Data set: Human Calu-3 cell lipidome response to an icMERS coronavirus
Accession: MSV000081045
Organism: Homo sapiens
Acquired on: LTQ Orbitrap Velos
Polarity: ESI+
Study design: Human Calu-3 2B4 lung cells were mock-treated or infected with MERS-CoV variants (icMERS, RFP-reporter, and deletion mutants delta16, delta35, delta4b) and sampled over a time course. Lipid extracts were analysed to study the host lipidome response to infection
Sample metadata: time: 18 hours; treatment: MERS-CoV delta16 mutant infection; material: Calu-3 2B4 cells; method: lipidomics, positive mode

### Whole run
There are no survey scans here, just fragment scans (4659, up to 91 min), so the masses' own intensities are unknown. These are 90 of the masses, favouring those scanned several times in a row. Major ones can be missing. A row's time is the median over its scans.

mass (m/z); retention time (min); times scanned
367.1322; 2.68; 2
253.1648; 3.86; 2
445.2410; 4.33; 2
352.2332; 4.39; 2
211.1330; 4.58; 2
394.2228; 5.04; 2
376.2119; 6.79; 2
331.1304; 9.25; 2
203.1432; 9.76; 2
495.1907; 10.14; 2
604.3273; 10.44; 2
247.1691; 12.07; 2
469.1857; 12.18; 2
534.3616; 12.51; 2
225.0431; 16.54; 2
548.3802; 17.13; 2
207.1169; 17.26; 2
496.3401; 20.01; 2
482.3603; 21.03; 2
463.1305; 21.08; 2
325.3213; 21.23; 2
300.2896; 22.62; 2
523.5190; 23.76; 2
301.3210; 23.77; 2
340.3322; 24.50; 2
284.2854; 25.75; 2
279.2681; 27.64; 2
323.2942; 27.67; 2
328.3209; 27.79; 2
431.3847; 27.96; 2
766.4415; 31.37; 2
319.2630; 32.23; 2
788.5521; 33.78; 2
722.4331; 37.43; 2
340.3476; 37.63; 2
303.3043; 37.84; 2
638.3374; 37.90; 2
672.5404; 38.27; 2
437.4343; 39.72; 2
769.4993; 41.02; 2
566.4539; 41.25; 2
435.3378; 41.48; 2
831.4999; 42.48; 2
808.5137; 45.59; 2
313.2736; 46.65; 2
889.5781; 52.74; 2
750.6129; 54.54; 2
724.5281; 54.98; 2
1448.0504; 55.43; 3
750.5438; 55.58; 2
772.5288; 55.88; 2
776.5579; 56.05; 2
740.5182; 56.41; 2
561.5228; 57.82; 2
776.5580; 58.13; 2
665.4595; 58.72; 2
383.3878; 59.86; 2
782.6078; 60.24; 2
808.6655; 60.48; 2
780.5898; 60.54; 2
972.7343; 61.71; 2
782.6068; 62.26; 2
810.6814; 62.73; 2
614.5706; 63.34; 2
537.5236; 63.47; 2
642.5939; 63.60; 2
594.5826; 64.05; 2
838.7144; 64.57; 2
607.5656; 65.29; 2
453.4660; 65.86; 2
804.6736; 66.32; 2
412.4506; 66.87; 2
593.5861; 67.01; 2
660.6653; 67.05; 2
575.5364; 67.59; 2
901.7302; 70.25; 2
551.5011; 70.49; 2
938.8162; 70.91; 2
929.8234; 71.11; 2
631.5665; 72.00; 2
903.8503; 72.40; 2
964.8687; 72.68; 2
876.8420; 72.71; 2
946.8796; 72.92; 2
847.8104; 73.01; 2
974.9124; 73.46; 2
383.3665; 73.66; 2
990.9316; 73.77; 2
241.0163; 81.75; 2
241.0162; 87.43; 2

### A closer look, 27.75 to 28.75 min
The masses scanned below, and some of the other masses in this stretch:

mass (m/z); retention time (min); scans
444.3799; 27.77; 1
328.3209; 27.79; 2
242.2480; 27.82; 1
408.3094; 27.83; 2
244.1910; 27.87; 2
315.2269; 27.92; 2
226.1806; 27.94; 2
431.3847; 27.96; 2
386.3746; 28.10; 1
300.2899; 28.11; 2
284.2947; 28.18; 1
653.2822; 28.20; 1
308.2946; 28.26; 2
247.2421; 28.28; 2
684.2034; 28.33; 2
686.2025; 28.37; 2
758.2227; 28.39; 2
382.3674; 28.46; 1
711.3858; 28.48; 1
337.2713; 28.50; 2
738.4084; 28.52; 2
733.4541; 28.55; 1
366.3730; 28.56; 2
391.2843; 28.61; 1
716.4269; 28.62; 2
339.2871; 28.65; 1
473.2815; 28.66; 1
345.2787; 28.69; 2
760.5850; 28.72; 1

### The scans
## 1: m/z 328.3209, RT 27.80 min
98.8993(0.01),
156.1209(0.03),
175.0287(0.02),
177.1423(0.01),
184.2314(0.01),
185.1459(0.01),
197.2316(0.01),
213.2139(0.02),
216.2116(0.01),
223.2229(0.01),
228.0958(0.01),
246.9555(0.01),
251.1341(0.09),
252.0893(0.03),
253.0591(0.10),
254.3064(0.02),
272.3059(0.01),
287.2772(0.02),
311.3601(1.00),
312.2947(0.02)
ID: The ion is C20H42NO2+. Some main peaks are unassigned, so the spectrum may be mixed.

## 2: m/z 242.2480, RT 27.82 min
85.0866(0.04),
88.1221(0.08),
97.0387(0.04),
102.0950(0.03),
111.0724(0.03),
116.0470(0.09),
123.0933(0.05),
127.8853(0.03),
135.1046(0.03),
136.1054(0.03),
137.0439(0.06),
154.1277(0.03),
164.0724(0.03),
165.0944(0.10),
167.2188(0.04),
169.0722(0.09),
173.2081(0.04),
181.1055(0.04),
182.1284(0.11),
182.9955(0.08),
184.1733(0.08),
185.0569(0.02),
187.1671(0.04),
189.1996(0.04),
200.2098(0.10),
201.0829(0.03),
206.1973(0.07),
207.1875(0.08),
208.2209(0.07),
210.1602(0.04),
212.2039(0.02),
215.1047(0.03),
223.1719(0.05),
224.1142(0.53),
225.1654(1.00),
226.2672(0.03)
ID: Best ion formula, uncertain: C15H32NO+. This scan alone may not settle the call. Some main peaks are unassigned, so the spectrum may be mixed.

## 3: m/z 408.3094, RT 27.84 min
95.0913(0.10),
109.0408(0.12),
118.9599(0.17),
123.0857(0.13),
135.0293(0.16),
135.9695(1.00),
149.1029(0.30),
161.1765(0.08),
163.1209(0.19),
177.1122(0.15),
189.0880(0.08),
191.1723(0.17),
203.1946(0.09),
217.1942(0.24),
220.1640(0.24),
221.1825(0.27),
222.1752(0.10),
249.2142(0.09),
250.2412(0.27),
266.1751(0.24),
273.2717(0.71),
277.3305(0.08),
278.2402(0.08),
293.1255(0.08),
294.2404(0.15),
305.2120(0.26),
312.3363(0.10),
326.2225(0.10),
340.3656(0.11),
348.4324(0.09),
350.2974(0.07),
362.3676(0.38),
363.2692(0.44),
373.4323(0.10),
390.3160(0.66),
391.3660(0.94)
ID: Best ion formula, uncertain: C24H42NO4+. This scan alone may not settle the call. Some main peaks are unassigned, so the spectrum may be mixed.

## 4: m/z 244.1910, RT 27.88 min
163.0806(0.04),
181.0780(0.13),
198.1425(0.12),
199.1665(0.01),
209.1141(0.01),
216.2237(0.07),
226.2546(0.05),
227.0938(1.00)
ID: The ion is C13H26NO3+. This scan alone may not settle the call. Some main peaks are unassigned, so the spectrum may be mixed.

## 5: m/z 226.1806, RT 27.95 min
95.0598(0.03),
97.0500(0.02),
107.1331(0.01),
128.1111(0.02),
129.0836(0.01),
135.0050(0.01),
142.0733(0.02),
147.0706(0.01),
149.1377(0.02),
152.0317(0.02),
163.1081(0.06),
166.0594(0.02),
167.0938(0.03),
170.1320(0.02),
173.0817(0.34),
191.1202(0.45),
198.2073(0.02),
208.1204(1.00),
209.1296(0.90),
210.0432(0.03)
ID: The ion is C13H24NO2+. This scan alone may not settle the call. Some main peaks are unassigned, so the spectrum may be mixed.

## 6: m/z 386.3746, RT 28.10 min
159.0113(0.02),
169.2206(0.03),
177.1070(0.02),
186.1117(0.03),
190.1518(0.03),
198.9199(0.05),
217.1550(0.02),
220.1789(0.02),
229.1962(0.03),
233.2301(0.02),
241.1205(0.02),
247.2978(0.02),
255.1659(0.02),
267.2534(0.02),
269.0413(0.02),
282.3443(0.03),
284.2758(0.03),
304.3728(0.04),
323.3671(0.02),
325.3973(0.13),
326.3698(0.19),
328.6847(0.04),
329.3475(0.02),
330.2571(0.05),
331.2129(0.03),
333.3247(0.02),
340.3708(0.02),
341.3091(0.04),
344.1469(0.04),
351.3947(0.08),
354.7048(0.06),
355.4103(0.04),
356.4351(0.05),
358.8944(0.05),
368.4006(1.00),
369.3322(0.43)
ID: Best ion formula, uncertain: C22H48N3O2+. This scan alone may not settle the call.

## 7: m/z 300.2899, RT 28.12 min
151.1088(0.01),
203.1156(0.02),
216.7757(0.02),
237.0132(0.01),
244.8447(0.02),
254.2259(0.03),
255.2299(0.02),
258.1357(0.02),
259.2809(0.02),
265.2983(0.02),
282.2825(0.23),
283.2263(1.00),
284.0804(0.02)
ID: Best ion formula, uncertain: C18H38NO2+. Some main peaks are unassigned, so the spectrum may be mixed.

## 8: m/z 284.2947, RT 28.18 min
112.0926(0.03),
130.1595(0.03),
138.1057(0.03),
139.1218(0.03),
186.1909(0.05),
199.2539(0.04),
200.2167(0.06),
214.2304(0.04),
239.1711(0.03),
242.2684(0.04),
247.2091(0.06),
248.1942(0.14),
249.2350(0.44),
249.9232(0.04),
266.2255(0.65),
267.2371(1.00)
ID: Best ion formula, uncertain: C18H38NO+.

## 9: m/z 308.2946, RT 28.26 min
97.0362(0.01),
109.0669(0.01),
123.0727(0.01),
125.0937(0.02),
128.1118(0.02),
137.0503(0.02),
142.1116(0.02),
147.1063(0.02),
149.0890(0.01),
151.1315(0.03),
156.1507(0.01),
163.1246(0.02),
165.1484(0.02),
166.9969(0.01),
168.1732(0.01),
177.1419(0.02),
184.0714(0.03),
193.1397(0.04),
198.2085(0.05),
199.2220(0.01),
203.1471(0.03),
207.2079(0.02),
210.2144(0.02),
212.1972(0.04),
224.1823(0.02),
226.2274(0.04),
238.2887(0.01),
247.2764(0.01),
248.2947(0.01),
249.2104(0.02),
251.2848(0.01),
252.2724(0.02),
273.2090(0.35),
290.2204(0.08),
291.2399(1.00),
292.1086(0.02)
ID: The ion is C20H38NO+. This scan alone may not settle the call. Some main peaks are unassigned, so the spectrum may be mixed.

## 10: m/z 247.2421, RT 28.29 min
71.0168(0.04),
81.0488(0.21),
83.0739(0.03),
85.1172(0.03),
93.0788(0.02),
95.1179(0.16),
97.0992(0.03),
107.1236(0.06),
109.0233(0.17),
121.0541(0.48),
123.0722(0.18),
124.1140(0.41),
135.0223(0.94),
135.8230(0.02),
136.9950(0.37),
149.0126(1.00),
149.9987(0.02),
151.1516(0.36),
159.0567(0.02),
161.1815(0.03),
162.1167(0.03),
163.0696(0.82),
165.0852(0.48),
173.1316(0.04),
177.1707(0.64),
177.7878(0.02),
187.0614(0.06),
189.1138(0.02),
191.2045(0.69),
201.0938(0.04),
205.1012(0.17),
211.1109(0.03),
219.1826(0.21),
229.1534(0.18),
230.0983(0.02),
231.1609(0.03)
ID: The ion is C18H31+. This scan alone may not settle the call. Some main peaks are unassigned, so the spectrum may be mixed.

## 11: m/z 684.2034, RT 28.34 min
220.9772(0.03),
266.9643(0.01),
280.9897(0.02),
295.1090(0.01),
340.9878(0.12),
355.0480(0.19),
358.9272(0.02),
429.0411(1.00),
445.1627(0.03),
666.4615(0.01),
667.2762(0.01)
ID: Reads as siloxane background ion. This scan alone may not settle the call. (p = 0.93)

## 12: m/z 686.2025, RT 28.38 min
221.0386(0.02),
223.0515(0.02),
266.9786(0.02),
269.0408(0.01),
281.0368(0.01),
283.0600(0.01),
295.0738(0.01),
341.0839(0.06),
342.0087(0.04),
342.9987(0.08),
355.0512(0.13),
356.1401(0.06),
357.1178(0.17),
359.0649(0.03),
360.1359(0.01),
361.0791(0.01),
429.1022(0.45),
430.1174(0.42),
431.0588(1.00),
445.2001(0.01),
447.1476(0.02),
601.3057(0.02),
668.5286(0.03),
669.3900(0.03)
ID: Reads as siloxane background ion. This scan alone may not settle the call. (p = 0.93)

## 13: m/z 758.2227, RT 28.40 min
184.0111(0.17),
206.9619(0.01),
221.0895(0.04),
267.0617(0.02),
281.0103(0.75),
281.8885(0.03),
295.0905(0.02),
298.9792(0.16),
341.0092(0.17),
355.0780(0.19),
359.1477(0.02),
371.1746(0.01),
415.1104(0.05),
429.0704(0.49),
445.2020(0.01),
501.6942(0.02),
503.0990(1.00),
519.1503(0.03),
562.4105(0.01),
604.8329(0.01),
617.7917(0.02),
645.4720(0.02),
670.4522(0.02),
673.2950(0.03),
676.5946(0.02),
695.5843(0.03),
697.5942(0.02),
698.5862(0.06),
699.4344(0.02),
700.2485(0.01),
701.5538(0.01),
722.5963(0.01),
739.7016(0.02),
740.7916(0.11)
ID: Reads as siloxane background ion. This scan alone may not settle the call. (p = 0.93)

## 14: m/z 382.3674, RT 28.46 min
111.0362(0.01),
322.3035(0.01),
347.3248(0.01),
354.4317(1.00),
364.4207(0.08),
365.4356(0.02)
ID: Best ion formula, uncertain: C24H48NO2+. This scan alone may not settle the call. Some main peaks are unassigned, so the spectrum may be mixed.

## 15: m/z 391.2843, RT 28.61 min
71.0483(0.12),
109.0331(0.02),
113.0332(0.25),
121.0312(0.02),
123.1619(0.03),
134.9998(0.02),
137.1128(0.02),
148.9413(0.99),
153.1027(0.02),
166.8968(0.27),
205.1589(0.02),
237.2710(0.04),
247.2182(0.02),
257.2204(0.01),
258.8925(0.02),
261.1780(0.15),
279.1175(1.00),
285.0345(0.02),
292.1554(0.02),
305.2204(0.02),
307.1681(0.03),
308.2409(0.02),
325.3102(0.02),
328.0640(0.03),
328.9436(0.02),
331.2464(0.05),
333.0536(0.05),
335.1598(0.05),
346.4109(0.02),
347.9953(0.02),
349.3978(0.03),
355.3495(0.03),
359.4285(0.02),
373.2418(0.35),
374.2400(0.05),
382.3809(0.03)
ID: Best ion formula, uncertain: C24H39O4+. Some main peaks are unassigned, so the spectrum may be mixed.

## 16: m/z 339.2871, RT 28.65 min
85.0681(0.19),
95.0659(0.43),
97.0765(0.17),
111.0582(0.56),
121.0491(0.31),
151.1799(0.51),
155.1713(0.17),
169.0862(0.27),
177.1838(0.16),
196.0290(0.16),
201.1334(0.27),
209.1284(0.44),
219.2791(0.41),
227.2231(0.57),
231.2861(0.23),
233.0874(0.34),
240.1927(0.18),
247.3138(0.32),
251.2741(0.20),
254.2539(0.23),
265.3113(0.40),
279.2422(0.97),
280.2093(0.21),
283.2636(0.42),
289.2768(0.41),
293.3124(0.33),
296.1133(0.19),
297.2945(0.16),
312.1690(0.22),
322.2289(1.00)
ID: The ion is C19H40NaO3+. This ion alone may not settle the call.

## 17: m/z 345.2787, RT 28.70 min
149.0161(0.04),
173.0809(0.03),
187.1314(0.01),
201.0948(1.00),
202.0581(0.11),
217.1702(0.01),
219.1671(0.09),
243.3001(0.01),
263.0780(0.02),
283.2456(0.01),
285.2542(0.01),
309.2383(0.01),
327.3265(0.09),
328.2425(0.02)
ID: The ion is C23H37O2+. This scan alone may not settle the call. Some main peaks are unassigned, so the spectrum may be mixed.

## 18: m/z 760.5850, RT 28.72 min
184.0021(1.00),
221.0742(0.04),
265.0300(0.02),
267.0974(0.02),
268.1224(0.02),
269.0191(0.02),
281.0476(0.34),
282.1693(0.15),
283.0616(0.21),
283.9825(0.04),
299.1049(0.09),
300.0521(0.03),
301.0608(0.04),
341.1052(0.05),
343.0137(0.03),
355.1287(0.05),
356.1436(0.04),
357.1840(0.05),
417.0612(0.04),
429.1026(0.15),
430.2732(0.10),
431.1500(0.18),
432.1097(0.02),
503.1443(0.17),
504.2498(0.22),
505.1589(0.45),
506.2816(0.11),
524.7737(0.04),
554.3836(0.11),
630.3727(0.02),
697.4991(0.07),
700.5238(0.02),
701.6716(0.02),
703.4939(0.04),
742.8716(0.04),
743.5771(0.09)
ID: Best ion formula, uncertain: C42H83NO8P+.

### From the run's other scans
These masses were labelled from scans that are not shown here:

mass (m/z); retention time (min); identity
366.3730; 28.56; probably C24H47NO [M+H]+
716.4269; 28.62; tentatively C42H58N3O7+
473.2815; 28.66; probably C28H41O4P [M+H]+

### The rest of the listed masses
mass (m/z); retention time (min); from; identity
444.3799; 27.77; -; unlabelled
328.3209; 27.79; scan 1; probably C20H42NO2+ (the spectrum may be mixed)
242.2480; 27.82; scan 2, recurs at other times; tentatively C15H32NO+ (the spectrum may be mixed) (perhaps background, or a peak's tail)
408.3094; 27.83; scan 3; tentatively C24H42NO4+ (the spectrum may be mixed)
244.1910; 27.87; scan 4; probably C13H26NO3+ (the spectrum may be mixed)
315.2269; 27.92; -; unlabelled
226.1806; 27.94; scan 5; probably C13H24NO2+ (the spectrum may be mixed)
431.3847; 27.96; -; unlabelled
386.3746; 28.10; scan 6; tentatively C22H48N3O2+
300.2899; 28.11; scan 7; tentatively C18H38NO2+ (the spectrum may be mixed)
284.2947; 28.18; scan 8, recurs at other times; tentatively C18H38NO+ (perhaps background, or a peak's tail)
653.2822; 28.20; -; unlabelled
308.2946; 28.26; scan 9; probably C20H38NO+ (the spectrum may be mixed)
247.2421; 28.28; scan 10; probably C18H31+ (the spectrum may be mixed)
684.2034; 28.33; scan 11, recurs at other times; probably a siloxane background ion (perhaps background, or a peak's tail)
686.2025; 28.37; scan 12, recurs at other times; probably a siloxane background ion (perhaps background, or a peak's tail)
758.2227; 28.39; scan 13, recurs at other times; probably a siloxane background ion (perhaps background, or a peak's tail)
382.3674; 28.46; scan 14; tentatively C24H48NO2+ (the spectrum may be mixed)
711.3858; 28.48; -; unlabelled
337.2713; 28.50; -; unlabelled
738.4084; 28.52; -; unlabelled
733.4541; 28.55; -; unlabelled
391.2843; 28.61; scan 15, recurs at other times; tentatively C24H39O4+ (the spectrum may be mixed) (perhaps background, or a peak's tail)
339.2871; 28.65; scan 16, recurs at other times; probably C19H40NaO3+ (perhaps background, or a peak's tail)
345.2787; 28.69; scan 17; probably C23H37O2+ (the spectrum may be mixed)
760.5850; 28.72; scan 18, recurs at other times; tentatively C42H83NO8P+ (perhaps background, or a peak's tail)